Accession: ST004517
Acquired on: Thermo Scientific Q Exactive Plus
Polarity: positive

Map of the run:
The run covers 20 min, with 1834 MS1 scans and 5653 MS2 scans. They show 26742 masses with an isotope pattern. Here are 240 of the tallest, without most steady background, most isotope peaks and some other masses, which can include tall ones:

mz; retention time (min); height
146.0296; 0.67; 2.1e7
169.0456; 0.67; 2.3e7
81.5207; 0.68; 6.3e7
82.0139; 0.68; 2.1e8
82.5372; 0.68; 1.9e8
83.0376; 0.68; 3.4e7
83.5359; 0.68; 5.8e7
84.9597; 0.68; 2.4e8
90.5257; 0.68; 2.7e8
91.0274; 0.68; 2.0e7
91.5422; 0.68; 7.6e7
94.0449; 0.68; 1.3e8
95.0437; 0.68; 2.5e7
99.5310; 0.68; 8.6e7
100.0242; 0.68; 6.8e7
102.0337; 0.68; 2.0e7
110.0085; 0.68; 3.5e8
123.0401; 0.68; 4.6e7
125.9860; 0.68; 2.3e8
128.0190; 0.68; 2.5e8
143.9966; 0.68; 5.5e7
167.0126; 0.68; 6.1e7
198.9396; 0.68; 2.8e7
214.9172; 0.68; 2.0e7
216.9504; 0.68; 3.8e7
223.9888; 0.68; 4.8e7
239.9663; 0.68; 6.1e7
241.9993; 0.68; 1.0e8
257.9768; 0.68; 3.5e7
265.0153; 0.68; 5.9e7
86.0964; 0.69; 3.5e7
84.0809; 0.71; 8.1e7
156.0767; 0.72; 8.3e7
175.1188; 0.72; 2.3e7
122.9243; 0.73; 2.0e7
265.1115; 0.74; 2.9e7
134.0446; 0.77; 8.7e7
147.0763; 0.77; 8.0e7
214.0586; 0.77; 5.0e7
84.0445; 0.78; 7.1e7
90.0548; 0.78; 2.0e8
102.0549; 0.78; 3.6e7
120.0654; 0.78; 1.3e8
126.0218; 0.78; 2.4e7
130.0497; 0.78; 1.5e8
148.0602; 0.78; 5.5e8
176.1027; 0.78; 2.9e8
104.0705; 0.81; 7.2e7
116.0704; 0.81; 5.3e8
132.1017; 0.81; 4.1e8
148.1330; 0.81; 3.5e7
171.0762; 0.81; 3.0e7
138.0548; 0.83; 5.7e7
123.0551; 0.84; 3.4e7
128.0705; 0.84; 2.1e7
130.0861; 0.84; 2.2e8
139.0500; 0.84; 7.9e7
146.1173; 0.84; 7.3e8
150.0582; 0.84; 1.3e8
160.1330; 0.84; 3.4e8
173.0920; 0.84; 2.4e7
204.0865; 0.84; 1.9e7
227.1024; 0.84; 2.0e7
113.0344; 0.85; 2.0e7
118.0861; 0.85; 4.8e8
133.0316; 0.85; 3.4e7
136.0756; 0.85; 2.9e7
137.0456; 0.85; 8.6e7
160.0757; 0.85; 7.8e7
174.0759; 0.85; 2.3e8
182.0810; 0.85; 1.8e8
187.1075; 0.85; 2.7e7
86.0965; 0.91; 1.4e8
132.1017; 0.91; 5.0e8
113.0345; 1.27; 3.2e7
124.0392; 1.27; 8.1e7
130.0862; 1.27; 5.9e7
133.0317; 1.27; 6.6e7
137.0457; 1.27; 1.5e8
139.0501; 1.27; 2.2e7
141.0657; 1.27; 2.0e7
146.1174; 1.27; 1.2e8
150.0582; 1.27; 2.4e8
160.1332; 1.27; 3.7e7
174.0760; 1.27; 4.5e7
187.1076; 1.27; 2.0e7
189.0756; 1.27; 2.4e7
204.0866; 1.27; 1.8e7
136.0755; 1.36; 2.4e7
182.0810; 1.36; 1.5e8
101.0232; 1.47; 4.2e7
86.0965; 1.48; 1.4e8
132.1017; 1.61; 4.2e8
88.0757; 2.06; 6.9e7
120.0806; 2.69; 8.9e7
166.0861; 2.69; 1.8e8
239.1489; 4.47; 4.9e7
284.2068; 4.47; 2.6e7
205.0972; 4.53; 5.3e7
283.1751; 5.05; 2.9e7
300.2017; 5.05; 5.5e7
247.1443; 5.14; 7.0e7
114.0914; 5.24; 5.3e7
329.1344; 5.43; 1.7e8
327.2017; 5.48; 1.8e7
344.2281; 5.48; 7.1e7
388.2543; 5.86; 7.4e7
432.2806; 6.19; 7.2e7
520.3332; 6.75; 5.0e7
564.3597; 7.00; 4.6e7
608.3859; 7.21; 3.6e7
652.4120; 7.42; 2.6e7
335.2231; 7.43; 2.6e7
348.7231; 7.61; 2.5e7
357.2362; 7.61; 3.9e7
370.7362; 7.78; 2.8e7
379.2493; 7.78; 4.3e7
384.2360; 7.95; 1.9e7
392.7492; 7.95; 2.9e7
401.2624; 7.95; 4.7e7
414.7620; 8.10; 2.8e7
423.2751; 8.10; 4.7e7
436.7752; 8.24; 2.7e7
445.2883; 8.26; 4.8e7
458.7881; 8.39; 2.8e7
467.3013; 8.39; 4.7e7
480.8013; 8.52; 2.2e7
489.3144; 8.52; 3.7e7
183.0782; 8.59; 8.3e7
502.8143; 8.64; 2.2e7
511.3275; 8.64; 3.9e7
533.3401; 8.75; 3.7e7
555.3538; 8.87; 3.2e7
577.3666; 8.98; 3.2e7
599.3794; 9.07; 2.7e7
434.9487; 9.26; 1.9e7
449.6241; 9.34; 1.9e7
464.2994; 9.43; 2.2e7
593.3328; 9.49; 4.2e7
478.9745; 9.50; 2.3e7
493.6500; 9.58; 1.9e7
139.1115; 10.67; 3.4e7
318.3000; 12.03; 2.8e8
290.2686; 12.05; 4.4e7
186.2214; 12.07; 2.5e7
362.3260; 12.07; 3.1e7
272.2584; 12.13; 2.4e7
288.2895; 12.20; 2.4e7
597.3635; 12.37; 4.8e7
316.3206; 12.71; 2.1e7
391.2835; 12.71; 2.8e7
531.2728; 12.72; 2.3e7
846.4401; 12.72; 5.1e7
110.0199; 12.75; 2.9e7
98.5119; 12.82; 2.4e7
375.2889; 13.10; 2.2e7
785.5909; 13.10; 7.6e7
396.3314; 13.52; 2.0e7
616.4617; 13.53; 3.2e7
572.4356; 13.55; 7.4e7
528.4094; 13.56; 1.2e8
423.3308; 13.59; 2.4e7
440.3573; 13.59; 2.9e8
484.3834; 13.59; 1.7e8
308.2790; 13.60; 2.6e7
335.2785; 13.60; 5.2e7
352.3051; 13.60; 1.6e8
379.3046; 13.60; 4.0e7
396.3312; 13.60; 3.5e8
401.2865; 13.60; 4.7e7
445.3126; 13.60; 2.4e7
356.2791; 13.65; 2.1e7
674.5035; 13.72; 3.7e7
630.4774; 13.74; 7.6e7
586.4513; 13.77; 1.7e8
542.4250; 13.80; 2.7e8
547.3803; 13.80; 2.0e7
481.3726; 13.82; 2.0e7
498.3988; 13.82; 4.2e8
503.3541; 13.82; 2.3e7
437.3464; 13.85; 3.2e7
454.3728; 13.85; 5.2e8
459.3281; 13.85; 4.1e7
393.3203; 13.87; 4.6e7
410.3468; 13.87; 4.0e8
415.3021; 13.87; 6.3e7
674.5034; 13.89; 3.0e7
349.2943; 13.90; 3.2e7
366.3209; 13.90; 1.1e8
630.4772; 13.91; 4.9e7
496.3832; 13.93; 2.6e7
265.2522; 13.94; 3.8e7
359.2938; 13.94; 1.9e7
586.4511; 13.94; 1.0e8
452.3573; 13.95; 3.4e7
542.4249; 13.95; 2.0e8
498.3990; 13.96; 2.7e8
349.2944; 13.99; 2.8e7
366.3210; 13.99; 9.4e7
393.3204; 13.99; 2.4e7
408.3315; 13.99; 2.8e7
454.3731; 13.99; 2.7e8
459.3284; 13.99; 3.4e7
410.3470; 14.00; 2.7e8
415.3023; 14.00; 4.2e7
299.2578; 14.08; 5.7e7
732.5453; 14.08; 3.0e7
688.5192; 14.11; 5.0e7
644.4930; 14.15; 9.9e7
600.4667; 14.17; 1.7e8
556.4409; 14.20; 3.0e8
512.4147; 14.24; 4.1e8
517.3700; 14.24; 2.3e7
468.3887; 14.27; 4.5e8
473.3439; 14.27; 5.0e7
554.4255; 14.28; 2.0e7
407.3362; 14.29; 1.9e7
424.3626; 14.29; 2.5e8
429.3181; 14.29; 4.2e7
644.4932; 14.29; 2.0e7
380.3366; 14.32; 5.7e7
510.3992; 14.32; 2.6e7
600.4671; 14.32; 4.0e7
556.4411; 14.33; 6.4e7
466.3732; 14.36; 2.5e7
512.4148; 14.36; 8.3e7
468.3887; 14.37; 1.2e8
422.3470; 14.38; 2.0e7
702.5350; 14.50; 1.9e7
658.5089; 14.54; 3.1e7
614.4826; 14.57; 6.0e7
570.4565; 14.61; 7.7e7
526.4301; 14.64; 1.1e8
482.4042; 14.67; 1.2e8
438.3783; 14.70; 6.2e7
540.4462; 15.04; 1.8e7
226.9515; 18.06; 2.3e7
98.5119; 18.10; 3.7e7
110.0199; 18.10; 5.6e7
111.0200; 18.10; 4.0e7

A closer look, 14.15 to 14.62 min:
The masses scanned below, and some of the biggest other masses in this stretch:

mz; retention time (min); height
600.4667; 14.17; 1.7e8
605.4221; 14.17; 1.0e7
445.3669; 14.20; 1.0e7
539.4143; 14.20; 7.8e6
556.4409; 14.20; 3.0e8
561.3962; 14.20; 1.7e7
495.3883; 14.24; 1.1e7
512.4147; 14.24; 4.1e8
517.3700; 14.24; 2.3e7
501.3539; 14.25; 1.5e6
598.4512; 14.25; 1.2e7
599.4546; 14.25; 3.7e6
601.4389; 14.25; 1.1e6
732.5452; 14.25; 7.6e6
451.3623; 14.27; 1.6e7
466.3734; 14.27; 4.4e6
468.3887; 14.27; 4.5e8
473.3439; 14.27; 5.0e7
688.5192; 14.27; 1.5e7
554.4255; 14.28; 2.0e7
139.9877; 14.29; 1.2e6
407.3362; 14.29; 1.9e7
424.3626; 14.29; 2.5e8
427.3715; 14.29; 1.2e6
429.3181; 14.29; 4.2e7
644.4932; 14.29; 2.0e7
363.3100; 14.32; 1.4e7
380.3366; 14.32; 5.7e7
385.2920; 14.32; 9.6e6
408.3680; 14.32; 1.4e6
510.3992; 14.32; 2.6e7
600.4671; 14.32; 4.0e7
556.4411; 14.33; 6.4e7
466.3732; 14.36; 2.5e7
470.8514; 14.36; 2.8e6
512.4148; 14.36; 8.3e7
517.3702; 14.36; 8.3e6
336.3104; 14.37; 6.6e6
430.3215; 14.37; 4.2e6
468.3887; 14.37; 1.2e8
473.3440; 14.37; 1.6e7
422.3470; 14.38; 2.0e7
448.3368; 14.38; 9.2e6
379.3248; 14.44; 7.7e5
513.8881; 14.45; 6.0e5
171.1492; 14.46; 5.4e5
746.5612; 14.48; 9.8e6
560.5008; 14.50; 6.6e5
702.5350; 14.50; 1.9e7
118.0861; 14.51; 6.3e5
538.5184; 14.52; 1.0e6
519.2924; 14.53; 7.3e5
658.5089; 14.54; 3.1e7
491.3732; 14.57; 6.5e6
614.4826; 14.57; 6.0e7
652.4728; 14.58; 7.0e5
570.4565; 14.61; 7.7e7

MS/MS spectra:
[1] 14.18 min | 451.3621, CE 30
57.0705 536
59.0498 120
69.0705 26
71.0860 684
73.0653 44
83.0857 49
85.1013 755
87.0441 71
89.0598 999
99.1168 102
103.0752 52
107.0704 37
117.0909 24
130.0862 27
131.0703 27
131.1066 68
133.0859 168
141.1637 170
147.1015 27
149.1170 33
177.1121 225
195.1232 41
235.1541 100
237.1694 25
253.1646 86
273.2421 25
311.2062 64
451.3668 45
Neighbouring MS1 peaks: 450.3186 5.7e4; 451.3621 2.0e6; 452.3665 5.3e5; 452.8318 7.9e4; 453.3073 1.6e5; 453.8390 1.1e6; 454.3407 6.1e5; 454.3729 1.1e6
[M+H]+ of C24H50O7; a weak lead is Hexaethylene glycol monododecyl ether, CCCCCCCCCCCCOCCOCCOCCOCCOCCOCCO or something close to it. Estimated probability 0.53. Likely class: Organooxygen compounds.

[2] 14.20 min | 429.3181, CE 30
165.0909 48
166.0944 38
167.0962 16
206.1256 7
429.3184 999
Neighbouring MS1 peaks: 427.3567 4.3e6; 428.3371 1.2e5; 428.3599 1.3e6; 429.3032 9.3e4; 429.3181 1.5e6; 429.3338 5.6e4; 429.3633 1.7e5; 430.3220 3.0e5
The ion is C22H46NaO6+. This ion alone may not settle the call.

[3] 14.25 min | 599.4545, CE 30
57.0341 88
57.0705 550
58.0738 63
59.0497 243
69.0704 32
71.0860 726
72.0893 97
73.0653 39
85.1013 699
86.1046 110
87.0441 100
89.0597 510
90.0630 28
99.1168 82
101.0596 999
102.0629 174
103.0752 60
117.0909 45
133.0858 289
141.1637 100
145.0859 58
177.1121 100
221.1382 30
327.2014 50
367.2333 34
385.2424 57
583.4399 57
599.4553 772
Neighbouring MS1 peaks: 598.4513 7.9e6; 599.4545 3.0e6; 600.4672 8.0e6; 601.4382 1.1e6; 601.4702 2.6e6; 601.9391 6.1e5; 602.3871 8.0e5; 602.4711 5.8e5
Likely formula C30H60O10 ([M+NH4]+, ion C30H64NO10+). What was isolated is the M+1 isotope of that ion. Estimated probability 0.71.

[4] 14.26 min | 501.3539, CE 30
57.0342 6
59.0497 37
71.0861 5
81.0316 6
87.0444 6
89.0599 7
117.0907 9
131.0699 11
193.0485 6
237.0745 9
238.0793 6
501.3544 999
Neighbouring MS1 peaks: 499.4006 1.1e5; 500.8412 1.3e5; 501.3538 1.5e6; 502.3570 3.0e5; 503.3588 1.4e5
By mass alone: 89.0599 C4H9O2+, 87.0444 C4H7O2+, 71.0861 C5H11+, 59.0497 C3H7O+, 57.0342 C3H5O+. Commonly read as 89.0599 (polyethylene glycol unit), though other structures fit. No formula scored well. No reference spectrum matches.

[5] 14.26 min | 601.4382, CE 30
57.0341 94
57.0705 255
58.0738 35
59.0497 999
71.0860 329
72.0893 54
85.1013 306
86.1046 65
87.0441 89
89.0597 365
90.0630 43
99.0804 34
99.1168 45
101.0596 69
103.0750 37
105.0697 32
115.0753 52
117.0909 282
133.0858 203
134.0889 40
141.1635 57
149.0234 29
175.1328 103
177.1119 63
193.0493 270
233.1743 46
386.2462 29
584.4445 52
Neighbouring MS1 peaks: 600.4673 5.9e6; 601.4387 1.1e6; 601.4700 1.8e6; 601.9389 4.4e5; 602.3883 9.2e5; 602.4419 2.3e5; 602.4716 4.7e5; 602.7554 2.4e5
By mass alone: 117.0909 C6H13O2+, 89.0597 C4H9O2+, 85.1013 C6H13+, 71.0860 C5H11+, 59.0497 C3H7O+. Commonly read as 89.0597 (polyethylene glycol unit), though other structures fit. No formula scored well. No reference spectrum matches. The spectrum may be mixed.

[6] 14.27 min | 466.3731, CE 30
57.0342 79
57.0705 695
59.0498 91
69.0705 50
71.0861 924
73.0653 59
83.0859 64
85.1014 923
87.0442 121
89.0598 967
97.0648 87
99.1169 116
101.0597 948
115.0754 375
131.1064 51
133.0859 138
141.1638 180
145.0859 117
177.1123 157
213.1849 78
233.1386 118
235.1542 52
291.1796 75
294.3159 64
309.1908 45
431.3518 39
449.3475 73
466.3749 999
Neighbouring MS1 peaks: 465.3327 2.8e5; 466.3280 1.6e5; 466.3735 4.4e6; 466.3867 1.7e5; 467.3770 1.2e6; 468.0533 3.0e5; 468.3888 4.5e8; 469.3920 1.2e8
Ion formula probably C24H52NO7+. This spectrum alone may not be enough to confirm it. Estimated probability 0.67.

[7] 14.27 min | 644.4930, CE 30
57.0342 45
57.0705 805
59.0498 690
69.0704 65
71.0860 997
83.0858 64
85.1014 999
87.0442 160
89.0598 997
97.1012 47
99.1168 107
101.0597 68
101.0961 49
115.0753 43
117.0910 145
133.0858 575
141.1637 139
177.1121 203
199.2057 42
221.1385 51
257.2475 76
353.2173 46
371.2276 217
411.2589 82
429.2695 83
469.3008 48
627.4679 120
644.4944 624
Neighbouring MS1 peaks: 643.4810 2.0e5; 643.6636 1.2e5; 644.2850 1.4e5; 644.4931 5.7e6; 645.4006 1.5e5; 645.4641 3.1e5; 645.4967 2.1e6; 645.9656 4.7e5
Neutral losses: NH3 to 627.4679. Fragment formulas: 89.0598 C4H9O2+, 85.1014 C6H13+, 71.0860 C5H11+, 57.0705 C4H9+. [M+NH4]+ of C32H66O11; a weak lead is CCCCCCCCCCCCOCCOCCOCCOCCOCCOCCOCCOCCOCCOCCO or something close to it. Estimated probability 0.51. Likely class: Organooxygen compounds.

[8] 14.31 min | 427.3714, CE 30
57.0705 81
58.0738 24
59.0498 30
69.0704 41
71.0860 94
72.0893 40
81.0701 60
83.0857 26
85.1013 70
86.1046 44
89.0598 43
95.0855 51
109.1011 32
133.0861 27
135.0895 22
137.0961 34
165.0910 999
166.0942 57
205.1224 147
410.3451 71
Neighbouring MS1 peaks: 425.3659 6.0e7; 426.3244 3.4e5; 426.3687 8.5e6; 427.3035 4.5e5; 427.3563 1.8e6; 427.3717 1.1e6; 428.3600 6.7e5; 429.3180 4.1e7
By mass alone: 95.0855 C7H11+, 85.1013 C6H13+, 81.0701 C6H9+, 71.0860 C5H11+, 57.0705 C4H9+. No formula scored well. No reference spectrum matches. The spectrum may be mixed.

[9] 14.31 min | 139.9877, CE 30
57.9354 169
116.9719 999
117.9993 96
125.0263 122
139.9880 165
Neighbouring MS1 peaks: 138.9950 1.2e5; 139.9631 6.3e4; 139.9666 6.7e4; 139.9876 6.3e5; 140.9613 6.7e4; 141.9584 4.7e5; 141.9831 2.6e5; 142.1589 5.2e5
Reads as inorganic or metal-containing ion. Estimated probability 0.65.

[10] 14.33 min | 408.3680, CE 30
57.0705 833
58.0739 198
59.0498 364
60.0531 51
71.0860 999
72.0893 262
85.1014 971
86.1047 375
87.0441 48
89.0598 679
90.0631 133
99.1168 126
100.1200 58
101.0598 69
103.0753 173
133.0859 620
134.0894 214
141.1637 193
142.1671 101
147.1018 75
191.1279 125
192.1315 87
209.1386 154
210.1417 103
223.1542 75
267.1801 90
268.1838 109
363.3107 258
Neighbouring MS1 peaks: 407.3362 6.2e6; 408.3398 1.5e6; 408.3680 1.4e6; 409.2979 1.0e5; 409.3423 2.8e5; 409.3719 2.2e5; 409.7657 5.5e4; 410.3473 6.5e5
Fragments: 363.3107 C20H43O5+, 141.1637 C10H21+, 85.1014 C6H13+, 71.0860 C5H11+, 59.0498 C3H7O+, 57.0705 C4H9+. [M+NH4]+ of C22H46O5; a weak lead is 2-[2-[2-(2-tetradecoxyethoxy)ethoxy]ethoxy]ethanol, CCCCCCCCCCCCCCOCCOCCOCCOCCO or something close to it. Estimated probability 0.51. The spectrum may be mixed.
Possible structures for C22H46O5 [M+NH4]+ (probability): 2-[2-[2-(2-tetradecoxyethoxy)ethoxy]ethoxy]ethanol, CCCCCCCCCCCCCCOCCOCCOCCOCCO 0.38 | 1-[2-[2-[2-(2-methoxyethoxy)ethoxy]ethoxy]ethoxy]tridecane, CCCCCCCCCCCCCOCCOCCOCCOCCOC 0.04 | other 0.58

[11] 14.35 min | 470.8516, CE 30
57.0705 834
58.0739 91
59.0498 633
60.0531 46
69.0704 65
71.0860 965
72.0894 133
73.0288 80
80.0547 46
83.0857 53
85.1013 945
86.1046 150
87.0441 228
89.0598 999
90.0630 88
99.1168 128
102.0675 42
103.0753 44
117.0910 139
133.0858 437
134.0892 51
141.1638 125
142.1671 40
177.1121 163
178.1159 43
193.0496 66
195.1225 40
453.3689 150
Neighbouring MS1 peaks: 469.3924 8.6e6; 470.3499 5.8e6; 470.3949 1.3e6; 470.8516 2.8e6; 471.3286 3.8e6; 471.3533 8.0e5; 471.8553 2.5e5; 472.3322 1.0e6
By mass alone: 89.0598 C4H9O2+, 85.1013 C6H13+, 71.0860 C5H11+, 59.0498 C3H7O+, 57.0705 C4H9+. Commonly read as 89.0598 (polyethylene glycol unit), though other structures fit. No formula scored well. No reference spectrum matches. The spectrum may be mixed.

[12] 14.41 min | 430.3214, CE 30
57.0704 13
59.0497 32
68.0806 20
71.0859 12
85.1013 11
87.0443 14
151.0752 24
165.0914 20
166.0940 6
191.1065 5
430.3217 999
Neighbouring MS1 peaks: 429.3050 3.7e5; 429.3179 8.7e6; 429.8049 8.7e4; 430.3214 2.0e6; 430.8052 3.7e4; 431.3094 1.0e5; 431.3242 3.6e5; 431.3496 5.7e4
By mass alone: 165.0914 C10H13O2+, 87.0443 C4H7O2+, 71.0859 C5H11+, 59.0497 C3H7O+, 57.0704 C4H9+. No formula scored well. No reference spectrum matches.

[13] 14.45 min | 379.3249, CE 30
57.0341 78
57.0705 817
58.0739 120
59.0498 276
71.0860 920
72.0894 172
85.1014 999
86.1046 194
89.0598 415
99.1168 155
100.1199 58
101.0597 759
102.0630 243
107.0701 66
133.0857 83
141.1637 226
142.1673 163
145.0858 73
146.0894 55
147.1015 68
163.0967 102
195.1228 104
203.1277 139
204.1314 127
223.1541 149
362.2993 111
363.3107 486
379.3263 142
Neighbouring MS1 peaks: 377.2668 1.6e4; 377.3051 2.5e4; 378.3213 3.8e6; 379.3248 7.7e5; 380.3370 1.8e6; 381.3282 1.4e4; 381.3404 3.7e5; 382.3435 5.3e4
Neutral losses: NH3 to 362.2993. Likely formula C20H40O5 ([M+NH4]+, ion C20H44NO5+). What was isolated is the M+1 isotope of that ion. Estimated probability 0.87.

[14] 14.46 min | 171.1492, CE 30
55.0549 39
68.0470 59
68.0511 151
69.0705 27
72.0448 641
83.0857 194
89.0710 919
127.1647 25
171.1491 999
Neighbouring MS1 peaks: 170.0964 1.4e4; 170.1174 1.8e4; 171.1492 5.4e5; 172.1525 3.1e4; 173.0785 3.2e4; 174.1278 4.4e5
Likely formula C9H18N2O ([M+H]+, ion C9H19N2O+). Estimated probability 0.89.
Possible structures for C9H18N2O [M+H]+ (probability): 3-Cyclohexyl-1,1-dimethylurea, CN(C)C(=O)NC1CCCCC1 0.28 | other 0.72

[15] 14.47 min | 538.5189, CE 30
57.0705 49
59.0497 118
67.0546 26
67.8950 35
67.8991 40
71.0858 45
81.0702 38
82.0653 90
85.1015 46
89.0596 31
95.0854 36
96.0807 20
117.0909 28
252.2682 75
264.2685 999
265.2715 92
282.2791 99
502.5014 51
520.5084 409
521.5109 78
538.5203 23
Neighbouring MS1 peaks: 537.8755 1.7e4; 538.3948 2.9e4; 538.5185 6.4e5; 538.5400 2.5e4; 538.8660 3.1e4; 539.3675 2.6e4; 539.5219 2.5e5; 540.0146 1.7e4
The fragments point to ceramide: Cer 18:1;O2/16:0, C34H67NO3, [M+H]+.

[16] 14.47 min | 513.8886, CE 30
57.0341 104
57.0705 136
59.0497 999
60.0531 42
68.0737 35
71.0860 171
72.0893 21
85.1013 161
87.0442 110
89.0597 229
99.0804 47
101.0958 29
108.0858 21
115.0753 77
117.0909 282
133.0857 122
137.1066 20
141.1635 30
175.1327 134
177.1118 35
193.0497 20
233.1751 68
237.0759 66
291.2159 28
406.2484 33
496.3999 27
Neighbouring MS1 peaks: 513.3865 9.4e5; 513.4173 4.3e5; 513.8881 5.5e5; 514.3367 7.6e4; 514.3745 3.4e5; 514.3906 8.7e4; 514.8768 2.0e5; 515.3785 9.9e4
By mass alone: 117.0909 C6H13O2+, 89.0597 C4H9O2+, 85.1013 C6H13+, 71.0860 C5H11+, 59.0497 C3H7O+. Commonly read as 89.0597 (polyethylene glycol unit), though other structures fit. No formula scored well. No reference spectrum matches. The spectrum may be mixed.

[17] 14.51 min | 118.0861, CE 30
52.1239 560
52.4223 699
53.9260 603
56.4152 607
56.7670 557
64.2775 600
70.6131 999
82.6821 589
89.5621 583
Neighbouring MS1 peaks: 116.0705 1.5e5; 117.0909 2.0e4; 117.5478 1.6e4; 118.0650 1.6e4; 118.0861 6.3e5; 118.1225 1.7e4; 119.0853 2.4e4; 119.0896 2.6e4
Ion formula probably C5H12NO2+. This scan alone may not settle the call. Much of the strong signal is not assigned to this ion.

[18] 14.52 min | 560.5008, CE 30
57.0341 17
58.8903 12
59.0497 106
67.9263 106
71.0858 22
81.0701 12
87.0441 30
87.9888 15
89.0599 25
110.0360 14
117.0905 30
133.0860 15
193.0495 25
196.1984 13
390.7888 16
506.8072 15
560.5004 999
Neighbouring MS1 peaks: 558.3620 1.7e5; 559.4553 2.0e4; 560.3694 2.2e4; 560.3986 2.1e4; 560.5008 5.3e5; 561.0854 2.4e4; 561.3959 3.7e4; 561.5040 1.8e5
Appears at about the same time as scan 15, and together they fit one molecule, C34H67NO3, as [M+H]+ there and [M+Na]+ here. Likely the lipid Cer 34:1;O2 (C34H67NO3, [M+Na]+). This ion alone may not settle the call. Estimated probability 0.71.

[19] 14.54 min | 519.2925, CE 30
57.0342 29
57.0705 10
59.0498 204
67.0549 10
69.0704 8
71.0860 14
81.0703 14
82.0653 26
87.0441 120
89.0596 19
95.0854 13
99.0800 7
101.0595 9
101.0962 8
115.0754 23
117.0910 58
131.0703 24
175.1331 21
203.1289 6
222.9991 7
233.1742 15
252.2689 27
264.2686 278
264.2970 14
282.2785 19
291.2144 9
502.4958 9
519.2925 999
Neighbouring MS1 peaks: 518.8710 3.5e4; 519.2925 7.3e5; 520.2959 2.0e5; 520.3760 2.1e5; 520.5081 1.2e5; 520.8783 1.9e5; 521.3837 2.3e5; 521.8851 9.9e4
By mass alone: 117.0910 C6H13O2+, 87.0441 C4H7O2+, 82.0653 C5H8N+, 59.0498 C3H7O+, 57.0342 C3H5O+. Ranked ion formulas (unconfirmed): C24H43N2O10+, score 0.11. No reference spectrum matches.

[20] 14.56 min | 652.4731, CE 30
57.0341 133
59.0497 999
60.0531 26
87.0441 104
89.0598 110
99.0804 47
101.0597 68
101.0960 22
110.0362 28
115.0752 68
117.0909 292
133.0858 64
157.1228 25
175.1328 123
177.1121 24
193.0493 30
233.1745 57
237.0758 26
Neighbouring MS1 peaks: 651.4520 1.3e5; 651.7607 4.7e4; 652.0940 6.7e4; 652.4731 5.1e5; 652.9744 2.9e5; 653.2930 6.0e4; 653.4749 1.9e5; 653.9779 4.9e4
By mass alone: 117.0909 C6H13O2+, 89.0598 C4H9O2+, 87.0441 C4H7O2+, 59.0497 C3H7O+, 57.0341 C3H5O+. No formula scored well. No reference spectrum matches. The spectrum may be mixed.

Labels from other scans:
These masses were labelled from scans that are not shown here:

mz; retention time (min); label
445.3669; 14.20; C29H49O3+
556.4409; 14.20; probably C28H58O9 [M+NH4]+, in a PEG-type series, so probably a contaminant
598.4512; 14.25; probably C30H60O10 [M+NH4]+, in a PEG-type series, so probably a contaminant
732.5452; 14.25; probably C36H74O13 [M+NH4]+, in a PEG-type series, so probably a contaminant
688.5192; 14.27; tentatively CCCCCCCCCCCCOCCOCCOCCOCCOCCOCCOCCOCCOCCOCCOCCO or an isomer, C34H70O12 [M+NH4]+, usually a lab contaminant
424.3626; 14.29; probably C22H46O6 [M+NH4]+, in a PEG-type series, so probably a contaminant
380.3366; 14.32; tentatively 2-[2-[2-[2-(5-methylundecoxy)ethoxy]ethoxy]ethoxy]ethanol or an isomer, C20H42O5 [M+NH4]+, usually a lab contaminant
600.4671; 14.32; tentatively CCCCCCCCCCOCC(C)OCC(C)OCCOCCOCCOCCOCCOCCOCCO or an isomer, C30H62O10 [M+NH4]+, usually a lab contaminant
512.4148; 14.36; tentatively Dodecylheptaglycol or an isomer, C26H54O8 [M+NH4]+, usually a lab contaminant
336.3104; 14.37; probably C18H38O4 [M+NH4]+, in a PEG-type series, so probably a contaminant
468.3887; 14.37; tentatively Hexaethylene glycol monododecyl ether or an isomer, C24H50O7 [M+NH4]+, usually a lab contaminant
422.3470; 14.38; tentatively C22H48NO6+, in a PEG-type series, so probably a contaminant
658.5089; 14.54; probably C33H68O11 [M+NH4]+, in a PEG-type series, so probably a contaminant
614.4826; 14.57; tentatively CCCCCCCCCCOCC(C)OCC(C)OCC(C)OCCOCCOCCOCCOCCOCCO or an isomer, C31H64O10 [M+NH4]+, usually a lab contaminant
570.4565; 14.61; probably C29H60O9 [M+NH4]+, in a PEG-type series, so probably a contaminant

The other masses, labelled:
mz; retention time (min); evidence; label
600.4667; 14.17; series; probably a PEG-type polymer or detergent, one of a series with steps of C2H4O
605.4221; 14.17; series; probably a PEG-type polymer or detergent, one of a series with steps of C2H4O
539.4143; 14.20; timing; probably [M+H]+ of the molecule that gives 556.4409 (C28H58O9), in a PEG-type series, so probably a contaminant
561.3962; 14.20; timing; probably [M+Na]+ of the molecule that gives 556.4409 (C28H58O9), in a PEG-type series, so probably a contaminant
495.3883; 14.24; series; probably a PEG-type polymer or detergent, one of a series with steps of C2H4O
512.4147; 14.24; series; probably a PEG-type polymer or detergent, one of a series with steps of C2H4O
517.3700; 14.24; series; probably a PEG-type polymer or detergent, one of a series with steps of C2H4O
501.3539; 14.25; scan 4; unassigned
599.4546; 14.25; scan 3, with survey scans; probably an isotope peak of 598.4512
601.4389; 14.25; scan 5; unassigned
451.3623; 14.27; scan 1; tentatively Hexaethylene glycol monododecyl ether or an isomer, C24H50O7 [M+H]+, usually a lab contaminant
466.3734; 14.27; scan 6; tentatively C24H52NO7+, in a PEG-type series, so probably a contaminant
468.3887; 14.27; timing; probably [M+NH4]+ of the molecule that gives 451.3623 (tentatively Hexaethylene glycol monododecyl ether or an isomer), usually a lab contaminant
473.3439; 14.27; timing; probably [M+Na]+ of the molecule that gives 451.3623 (tentatively Hexaethylene glycol monododecyl ether or an isomer), usually a lab contaminant
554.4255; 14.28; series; probably a PEG-type polymer or detergent, one of a series with steps of C2H4O
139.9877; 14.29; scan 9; probably an inorganic or metal-containing ion
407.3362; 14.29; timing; probably [M+H]+ of the molecule that gives 424.3626 (C22H46O6), in a PEG-type series, so probably a contaminant
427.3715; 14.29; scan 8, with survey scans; probably an isotope peak of 424.3626
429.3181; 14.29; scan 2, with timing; probably [M+Na]+ of the molecule that gives 424.3626 (C22H46O6), in a PEG-type series, so probably a contaminant
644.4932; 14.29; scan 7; tentatively CCCCCCCCCCCCOCCOCCOCCOCCOCCOCCOCCOCCOCCOCCO or an isomer, C32H66O11 [M+NH4]+, usually a lab contaminant
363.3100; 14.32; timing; probably [M+H]+ of the molecule that gives 380.3366 (C20H42O5), usually a lab contaminant
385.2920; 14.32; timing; probably [M+Na]+ of the molecule that gives 380.3366 (C20H42O5), usually a lab contaminant
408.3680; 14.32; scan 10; tentatively 2-[2-[2-(2-tetradecoxyethoxy)ethoxy]ethoxy]ethanol or an isomer, C22H46O5 [M+NH4]+ (the spectrum may be mixed), usually a lab contaminant
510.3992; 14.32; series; probably a PEG-type polymer or detergent, one of a series with steps of C2H4O
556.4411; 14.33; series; probably a PEG-type polymer or detergent, one of a series with steps of C2H4O
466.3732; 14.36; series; probably a PEG-type polymer or detergent, one of a series with steps of C2H4O
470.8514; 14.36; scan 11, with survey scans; probably an isotope peak of 470.3499
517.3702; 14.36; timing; probably [M+Na]+ of the molecule that gives 512.4148 (tentatively Dodecylheptaglycol or an isomer), usually a lab contaminant
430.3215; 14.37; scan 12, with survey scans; probably an isotope peak of 429.3180
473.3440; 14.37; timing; probably [M+Na]+ of the molecule that gives 468.3887 (tentatively Hexaethylene glycol monododecyl ether or an isomer), usually a lab contaminant
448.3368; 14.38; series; probably a PEG-type polymer or detergent, one of a series with steps of C2H4O
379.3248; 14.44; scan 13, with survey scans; probably an isotope peak of 378.3212
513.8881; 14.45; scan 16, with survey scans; probably an isotope peak of 513.3869
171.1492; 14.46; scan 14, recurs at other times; probably C9H18N2O [M+H]+ (perhaps background, or a peak's tail)
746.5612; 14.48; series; probably a PEG-type polymer or detergent, one of a series with steps of C2H4O
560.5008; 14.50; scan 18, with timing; probably [M+Na]+ of the molecule that gives 538.5184 (Cer 18:1;O2/16:0)
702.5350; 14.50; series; probably a PEG-type polymer or detergent, one of a series with steps of C2H4O
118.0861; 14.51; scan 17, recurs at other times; tentatively C5H12NO2+ (the spectrum may be mixed) (perhaps background, or a peak's tail)
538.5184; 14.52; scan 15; Cer 18:1;O2/16:0, C34H67NO3 [M+H]+
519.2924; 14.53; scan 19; unassigned
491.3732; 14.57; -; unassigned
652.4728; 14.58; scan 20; unassigned

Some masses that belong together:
- At 14.20 min, 3 masses probably come from one molecule, C28H58O9, in a PEG-type series, so probably a contaminant: 556.4409 [M+NH4]+, 539.4143 [M+H]+ and 561.3962 [M+Na]+.
- At 14.27 min, 3 masses probably come from one molecule, tentatively Hexaethylene glycol monododecyl ether or an isomer (C24H50O7), usually a lab contaminant: 451.3623 [M+H]+, 473.3439 [M+Na]+ and 468.3887 [M+NH4]+.
- At 14.29 min, 3 masses probably come from one molecule, C22H46O6, in a PEG-type series, so probably a contaminant: 424.3626 [M+NH4]+, 407.3362 [M+H]+ and 429.3181 [M+Na]+.
- At 14.32 min, 3 masses probably come from one molecule, tentatively 2-[2-[2-[2-(5-methylundecoxy)ethoxy]ethoxy]ethoxy]ethanol or an isomer (C20H42O5), usually a lab contaminant: 380.3366 [M+NH4]+, 363.3100 [M+H]+ and 385.2920 [M+Na]+.
- At 14.36 min, 2 masses probably come from one molecule, tentatively Dodecylheptaglycol or an isomer (C26H54O8), usually a lab contaminant: 512.4148 [M+NH4]+ and 517.3702 [M+Na]+.
- At 14.37 min, 2 masses probably come from one molecule, tentatively Hexaethylene glycol monododecyl ether or an isomer (C24H50O7), usually a lab contaminant: 468.3887 [M+NH4]+ and 473.3440 [M+Na]+.
- At 14.52 min, 2 masses probably come from one molecule, Cer 18:1;O2/16:0 (C34H67NO3): 538.5184 [M+H]+ and 560.5008 [M+Na]+.